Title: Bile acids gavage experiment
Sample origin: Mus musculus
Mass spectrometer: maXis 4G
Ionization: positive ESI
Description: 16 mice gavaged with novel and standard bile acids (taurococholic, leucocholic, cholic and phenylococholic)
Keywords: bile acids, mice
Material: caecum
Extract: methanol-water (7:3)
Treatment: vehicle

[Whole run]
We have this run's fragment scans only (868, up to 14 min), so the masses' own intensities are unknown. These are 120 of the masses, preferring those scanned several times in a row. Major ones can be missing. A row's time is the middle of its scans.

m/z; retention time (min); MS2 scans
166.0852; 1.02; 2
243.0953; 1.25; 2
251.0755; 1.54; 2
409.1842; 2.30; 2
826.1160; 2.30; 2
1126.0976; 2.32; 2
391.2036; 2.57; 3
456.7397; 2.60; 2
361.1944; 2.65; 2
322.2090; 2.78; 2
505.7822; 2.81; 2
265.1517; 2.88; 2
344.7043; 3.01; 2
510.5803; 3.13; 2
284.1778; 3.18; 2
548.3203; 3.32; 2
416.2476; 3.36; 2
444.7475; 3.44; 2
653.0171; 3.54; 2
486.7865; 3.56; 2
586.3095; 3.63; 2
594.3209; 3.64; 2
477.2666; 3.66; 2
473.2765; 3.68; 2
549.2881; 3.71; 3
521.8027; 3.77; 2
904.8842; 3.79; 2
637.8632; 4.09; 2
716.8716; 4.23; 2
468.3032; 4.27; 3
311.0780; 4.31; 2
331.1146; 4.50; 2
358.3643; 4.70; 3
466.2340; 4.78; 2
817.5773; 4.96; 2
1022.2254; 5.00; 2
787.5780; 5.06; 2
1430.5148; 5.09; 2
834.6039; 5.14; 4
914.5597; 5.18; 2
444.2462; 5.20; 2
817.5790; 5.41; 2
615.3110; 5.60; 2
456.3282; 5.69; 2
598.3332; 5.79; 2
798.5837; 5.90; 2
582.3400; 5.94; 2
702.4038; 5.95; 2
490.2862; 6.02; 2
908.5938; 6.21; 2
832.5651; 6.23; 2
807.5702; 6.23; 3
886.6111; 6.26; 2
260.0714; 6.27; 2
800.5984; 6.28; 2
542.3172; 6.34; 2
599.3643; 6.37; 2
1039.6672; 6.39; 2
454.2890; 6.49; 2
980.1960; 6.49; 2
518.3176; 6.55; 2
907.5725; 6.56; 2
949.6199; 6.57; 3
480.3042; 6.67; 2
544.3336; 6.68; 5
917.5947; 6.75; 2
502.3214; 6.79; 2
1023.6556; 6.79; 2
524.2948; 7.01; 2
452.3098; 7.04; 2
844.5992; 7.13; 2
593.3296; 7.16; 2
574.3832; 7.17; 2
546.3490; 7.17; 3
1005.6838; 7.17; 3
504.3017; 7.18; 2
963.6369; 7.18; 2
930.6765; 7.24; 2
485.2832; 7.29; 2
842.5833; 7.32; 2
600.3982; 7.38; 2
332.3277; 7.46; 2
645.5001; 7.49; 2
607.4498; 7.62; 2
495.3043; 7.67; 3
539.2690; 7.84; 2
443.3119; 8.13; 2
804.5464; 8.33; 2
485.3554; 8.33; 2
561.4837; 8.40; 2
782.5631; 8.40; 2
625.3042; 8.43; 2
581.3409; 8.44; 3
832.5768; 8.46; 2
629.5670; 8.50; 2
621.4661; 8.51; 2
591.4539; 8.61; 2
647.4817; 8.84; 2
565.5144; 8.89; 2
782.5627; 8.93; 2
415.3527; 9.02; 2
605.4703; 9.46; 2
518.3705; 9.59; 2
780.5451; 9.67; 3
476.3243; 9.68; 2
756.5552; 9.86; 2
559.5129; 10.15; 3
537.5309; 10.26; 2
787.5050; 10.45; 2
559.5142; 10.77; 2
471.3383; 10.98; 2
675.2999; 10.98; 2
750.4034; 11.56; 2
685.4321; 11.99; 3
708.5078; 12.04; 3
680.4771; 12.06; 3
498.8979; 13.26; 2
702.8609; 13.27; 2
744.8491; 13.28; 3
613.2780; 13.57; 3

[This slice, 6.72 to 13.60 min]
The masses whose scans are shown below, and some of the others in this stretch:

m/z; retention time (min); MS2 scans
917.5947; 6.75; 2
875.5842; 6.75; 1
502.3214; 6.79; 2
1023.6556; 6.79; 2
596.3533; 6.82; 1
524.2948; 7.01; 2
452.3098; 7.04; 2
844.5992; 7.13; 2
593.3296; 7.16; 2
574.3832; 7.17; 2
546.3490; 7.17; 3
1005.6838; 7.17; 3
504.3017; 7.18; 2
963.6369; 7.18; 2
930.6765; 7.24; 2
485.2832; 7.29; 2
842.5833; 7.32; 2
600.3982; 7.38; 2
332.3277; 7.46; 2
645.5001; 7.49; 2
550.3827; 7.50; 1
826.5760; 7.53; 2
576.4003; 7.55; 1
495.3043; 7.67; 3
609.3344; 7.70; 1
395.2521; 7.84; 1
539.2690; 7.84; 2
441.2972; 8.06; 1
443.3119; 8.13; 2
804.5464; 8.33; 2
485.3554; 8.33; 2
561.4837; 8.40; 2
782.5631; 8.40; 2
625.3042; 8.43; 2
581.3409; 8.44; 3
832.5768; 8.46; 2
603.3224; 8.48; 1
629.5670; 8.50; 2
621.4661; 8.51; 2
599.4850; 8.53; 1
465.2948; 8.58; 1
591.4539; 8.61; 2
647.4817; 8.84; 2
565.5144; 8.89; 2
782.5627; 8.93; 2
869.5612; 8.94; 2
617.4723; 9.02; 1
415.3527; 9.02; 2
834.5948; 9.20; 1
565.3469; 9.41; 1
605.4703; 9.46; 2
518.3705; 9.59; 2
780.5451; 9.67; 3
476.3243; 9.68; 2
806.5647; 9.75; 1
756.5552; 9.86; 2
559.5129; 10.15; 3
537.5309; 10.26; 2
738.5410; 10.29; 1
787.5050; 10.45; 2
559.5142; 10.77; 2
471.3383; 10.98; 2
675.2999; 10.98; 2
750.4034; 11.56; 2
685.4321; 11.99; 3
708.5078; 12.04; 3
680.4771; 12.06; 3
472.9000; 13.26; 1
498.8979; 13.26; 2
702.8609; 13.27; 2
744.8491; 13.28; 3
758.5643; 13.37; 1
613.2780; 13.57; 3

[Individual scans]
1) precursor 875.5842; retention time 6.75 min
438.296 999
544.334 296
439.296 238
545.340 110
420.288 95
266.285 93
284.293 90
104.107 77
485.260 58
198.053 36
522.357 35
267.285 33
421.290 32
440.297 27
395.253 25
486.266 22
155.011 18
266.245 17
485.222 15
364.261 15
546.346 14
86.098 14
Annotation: Ion formula probably C42H89N2O12P2+.
Fragment ions: 266.285 C18H36N+; 104.107 C5H14NO+

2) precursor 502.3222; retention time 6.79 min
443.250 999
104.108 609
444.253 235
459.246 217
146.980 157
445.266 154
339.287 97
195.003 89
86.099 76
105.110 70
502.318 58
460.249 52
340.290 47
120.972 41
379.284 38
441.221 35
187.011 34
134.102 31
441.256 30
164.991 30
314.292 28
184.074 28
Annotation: Ion formula probably C24H50NNaO6P+.

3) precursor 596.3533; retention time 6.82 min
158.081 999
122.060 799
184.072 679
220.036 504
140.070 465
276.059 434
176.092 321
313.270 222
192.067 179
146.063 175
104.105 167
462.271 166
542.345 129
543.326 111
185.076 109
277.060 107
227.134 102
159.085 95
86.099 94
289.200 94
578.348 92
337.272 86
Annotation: Low-mass fragments fit 122.060 C7H8NO+.

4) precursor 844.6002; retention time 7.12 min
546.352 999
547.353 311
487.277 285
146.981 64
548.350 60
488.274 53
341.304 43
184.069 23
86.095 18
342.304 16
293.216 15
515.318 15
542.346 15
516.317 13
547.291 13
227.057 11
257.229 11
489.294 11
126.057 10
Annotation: Ion formula probably C46H87NO10P+. This spectrum alone may not be enough to confirm it.
Fragment ions: 341.304 C21H41O3+

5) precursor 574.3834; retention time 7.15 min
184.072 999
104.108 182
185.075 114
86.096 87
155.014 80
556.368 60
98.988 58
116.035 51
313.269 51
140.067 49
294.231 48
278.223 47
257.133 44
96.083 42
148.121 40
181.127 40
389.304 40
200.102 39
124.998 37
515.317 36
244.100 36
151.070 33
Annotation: Ion formula probably C30H57NO7P+. A better scan would help confirm this.

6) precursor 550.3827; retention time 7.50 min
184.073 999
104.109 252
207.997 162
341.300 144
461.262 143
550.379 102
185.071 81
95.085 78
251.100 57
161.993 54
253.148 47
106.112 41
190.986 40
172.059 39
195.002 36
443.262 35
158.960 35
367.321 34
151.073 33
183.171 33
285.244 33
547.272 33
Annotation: Lipid LPC 20:1 (C28H56NO7P, [M+H]+); chains and positions are not fixed.
Fragment ions: 184.073 C5H15NO4P+; 95.085 C7H11+

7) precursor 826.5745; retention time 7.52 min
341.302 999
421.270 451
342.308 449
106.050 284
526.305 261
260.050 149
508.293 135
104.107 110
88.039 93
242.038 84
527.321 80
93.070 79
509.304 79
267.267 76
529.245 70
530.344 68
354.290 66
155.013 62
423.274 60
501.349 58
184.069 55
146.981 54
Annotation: Low-mass fragments fit 106.050 C3H8NO3+, 104.107 C5H14NO+, 93.070 C7H9+, 88.039 C3H6NO2+.

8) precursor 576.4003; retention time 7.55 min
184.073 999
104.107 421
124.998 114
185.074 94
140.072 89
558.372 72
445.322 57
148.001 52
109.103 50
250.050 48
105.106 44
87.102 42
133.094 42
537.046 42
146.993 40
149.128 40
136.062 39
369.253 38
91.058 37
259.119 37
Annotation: Level 3: LPC 22:2 | C30H58NO7P | [M+H]+. Double-bond position and branching are not determined.
Fragment ions: 184.073 C5H15NO4P+; 104.107 C5H14NO+

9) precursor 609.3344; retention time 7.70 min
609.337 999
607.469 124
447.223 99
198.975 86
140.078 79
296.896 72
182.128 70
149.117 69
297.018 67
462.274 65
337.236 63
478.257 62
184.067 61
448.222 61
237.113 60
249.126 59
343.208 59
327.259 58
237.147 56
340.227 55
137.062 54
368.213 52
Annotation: Ion formula probably C34H50NaO8+. This ion alone may not settle the call.

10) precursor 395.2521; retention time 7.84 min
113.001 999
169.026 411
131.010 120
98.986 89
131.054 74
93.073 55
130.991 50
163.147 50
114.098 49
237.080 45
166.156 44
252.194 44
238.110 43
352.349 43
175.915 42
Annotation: Tentative formulas, best first: C19H40O6P+ 0.44.

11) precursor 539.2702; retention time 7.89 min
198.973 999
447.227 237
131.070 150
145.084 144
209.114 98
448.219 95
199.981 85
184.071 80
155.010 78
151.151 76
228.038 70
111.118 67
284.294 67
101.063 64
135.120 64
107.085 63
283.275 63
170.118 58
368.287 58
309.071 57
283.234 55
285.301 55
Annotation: Low-mass fragments fit 170.118 C9H16NO2+, 107.085 C8H11+.

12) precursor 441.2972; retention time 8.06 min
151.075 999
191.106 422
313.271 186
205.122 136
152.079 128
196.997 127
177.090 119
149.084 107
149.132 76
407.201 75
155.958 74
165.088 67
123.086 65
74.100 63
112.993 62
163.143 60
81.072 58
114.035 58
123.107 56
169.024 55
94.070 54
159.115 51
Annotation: Composition C28H41O4+; not identified further.
Fragment ions: 205.122 C13H17O2+; 177.090 C11H13O2+; 151.075 C9H11O2+; 149.132 C11H17+

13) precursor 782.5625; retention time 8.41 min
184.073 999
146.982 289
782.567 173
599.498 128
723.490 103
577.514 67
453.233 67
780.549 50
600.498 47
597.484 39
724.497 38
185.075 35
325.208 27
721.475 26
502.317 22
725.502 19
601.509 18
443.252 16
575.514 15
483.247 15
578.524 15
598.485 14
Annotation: Composition C42H82NNaO8P+; not identified further. Likely class: Glycerophospholipids.
Fragment ions: 782.567 precursor; 723.490 C39H73NaO8P+; 600.498 C36H67NNaO4+; 146.982 C2H5NaO4P+

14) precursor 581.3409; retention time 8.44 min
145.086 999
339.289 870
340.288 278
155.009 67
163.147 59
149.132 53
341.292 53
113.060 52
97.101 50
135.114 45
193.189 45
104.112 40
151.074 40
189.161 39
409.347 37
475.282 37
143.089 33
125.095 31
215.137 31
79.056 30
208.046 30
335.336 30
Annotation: Ion formula probably C28H54O10P+. Likely class: Glycerophospholipids.
Fragment ions: 339.289 C21H39O3+; 163.147 C12H19+; 149.132 C11H17+; 145.086 C7H13O3+; 113.060 C6H9O2+; 97.101 C7H13+

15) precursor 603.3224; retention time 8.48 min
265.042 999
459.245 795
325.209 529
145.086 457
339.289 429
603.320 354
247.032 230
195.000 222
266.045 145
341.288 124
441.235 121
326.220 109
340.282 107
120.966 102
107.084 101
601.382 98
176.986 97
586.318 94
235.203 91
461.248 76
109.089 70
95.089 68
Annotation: Ion formula probably C28H53NaO10P+.

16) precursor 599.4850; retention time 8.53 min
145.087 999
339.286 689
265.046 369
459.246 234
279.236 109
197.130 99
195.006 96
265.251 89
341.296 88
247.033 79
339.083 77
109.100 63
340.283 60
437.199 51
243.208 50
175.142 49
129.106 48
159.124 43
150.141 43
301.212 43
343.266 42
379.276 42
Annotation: Ion formula probably C35H67O7+. This ion alone may not settle the call.

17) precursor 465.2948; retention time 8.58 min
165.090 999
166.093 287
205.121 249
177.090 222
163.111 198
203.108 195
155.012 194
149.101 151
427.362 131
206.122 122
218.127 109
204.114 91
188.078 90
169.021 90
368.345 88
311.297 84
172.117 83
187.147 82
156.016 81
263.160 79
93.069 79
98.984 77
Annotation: Ion formula probably C23H46O7P+. A better scan would help confirm this.

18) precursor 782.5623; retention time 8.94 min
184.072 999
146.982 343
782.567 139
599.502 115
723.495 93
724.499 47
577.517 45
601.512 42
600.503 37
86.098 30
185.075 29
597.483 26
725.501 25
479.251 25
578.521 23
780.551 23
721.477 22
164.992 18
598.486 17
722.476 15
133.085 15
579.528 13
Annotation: Composition C42H82NNaO8P+; not identified further.
Fragment ions: 782.567 precursor; 723.495 C39H73NaO8P+; 146.982 C2H5NaO4P+

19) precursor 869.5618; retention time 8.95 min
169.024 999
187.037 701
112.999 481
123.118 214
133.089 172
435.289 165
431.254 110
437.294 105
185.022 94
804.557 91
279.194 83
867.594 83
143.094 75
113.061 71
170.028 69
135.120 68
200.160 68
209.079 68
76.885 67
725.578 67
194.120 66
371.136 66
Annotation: Ion formula probably C46H82N2O11P+. This ion alone may not settle the call.
Fragment ions: 371.136 C16H24N2O6P+; 187.037 C4H12O6P+; 185.022 C4H10O6P+; 169.024 C6H5N2O4+; 113.061 C6H9O2+

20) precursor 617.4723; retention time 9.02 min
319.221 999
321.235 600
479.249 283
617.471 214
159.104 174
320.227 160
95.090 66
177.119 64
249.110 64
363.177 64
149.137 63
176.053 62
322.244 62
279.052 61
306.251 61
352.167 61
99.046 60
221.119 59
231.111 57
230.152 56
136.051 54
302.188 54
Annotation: Ion formula probably C36H66NaO6+. A better scan would help confirm this. Much of the strong signal is not assigned to this ion.

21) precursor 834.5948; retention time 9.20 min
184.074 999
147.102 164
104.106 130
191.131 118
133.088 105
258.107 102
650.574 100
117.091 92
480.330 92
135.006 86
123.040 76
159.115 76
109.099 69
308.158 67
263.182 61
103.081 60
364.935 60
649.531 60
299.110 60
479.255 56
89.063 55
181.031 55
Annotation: Lipid: PC 40:6 (C48H84NO8P, [M+H]+). Only the total of carbons and double bonds is known.
Fragment ions: 650.574 C40H76NO5+; 649.531 C40H74O4P+; 479.255 C26H40O6P+; 191.131 C12H17NO+•; 184.074 C5H15NO4P+; 147.102 C7H15O3+; 117.091 C6H13O2+

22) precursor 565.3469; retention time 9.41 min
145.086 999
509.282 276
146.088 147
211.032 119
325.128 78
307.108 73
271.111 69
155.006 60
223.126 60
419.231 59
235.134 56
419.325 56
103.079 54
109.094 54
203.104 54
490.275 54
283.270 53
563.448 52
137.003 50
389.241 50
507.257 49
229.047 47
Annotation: Ion formula probably C28H54O9P+. Likely class: Glycerophospholipids.
Fragment ions: 307.108 C16H20O4P+; 235.134 C14H19O3+; 229.047 C6H14O7P+; 145.086 C7H13O3+

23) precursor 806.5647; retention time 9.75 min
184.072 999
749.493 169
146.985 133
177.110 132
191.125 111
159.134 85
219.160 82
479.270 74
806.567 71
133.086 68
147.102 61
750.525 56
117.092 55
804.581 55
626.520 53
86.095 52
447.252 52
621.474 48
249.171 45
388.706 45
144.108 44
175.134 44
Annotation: Composition C46H81NO8P+; not identified further.

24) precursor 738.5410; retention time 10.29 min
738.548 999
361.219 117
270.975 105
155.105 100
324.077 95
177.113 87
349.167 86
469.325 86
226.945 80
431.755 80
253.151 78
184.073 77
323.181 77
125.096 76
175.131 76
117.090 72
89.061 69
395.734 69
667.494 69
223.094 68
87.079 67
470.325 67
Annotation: Level 3: PC O-34:5 | C42H76NO7P | [M+H]+.
Fragment ions: 738.548 precursor; 667.494 C38H70NO6P+•; 470.325 C22H49NO7P+; 323.181 C25H23+; 184.073 C5H15NO4P+; 125.096 C8H13O+

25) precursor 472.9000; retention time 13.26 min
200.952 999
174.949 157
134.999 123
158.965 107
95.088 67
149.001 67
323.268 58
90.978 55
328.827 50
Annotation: Reads as inorganic or metal-containing ion.

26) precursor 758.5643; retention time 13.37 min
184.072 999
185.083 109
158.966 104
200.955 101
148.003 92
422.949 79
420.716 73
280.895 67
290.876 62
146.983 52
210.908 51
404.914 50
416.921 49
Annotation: C42H81NO8P+; most likely C42H80NO8P as [M+H]+. No structure assigned. Likely class: Glycerophospholipids.
Fragment ions: 185.083 C12H11NO+•; 146.983 C4H4O4P+

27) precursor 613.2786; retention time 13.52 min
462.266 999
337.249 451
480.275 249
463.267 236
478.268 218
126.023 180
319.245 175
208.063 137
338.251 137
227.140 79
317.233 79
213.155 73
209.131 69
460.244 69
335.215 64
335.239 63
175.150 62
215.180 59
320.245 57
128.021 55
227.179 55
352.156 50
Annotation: [M+NH4]+ of C26H45NO10S2; a weak lead is 3-Sulfocholyltaurine, CC(CCC(=O)NCCS(=O)(=O)O)C1CCC2C3C(O)CC4CC(OS(=O)(=O)O)CCC4(C)C3CC(O)C12C or something close to it. Likely class: Steroids and steroid derivatives.
Fragment ions: 337.249 C19H33N2O3+; 335.239 C21H35OS+; 335.215 C19H31N2OS+; 319.245 C21H35S+; 227.179 C17H23+; 227.140 C11H19N2O3+; 215.180 C16H23+; 209.131 C8H21N2O2S+; 208.063 C7H14NO4S+; 126.023 C2H8NO3S+
Ranked candidates for C26H45NO10S2 [M+NH4]+: 3-Sulfocholyltaurine, CC(CCC(=O)NCCS(=O)(=O)O)C1CCC2C3C(O)CC4CC(OS(=O)(=O)O)CCC4(C)C3CC(O)C12C: 0.14; CC(CCC(=O)NCCS(=O)(=O)O)C1CCC2C3C(OS(=O)(=O)O)CC4CC(O)CCC4(C)C3CC(O)C12C: 0.14; CC(CCC(=O)NCCS(=O)(=O)O)C1CCC2C3C(O)CC4CC(O)CCC4(C)C3CC(OS(=O)(=O)O)C12C (in silico): 0.03; other: 0.69

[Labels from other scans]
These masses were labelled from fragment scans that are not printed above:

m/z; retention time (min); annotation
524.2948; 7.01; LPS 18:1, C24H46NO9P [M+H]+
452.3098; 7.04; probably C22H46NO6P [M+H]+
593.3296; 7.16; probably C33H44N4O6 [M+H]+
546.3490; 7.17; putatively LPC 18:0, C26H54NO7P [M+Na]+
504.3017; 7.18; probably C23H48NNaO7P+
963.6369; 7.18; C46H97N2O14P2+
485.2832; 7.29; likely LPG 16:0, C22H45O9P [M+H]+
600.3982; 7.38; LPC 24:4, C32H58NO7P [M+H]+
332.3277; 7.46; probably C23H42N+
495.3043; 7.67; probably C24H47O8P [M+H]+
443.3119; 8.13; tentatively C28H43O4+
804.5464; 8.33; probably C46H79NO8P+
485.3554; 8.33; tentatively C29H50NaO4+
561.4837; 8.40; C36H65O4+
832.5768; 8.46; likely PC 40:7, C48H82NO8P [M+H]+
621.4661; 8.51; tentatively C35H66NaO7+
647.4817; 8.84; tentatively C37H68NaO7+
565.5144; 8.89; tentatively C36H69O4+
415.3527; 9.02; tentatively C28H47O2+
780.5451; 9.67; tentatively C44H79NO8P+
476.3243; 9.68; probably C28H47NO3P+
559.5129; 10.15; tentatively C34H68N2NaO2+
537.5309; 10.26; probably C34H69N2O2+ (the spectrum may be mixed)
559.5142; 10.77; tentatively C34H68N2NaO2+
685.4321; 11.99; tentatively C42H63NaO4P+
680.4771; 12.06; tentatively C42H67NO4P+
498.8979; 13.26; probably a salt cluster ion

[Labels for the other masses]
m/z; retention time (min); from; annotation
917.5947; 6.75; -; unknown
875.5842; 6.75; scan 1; tentatively C42H89N2O12P2+
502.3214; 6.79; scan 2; tentatively C24H50NNaO6P+
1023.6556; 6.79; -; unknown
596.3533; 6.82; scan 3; unknown
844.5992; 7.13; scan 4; tentatively C46H87NO10P+
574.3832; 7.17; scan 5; tentatively C30H57NO7P+
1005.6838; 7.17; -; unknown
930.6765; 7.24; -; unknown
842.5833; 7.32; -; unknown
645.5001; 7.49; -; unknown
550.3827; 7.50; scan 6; LPC 20:1, C28H56NO7P [M+H]+
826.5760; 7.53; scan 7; unknown
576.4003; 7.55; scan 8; LPC 22:2, C30H58NO7P [M+H]+
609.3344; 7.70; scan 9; tentatively C34H50NaO8+
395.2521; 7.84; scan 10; unknown
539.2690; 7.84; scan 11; unknown
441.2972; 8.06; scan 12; C28H41O4+
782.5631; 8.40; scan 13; C42H82NNaO8P+
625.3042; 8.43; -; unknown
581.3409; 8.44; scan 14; tentatively C28H54O10P+
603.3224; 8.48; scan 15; tentatively C28H53NaO10P+
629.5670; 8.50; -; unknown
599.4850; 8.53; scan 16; tentatively C35H67O7+
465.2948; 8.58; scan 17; tentatively C23H46O7P+
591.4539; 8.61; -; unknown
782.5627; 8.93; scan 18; C42H82NNaO8P+
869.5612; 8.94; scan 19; tentatively C46H82N2O11P+
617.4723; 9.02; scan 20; tentatively C36H66NaO6+ (the spectrum may be mixed)
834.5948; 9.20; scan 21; PC 40:6, C48H84NO8P [M+H]+
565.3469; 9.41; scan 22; tentatively C28H54O9P+
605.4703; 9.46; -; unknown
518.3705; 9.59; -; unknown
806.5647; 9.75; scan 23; probably C46H81NO8P+
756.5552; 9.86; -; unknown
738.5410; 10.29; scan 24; PC O-34:5, C42H76NO7P [M+H]+
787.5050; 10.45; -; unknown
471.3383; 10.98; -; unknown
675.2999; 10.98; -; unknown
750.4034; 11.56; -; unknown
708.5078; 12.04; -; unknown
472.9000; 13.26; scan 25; probably an inorganic or metal-containing ion
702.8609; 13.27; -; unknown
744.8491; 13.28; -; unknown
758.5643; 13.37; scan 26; probably C42H80NO8P [M+H]+
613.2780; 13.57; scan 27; tentatively 3-Sulfocholyltaurine or an isomer, C26H45NO10S2 [M+NH4]+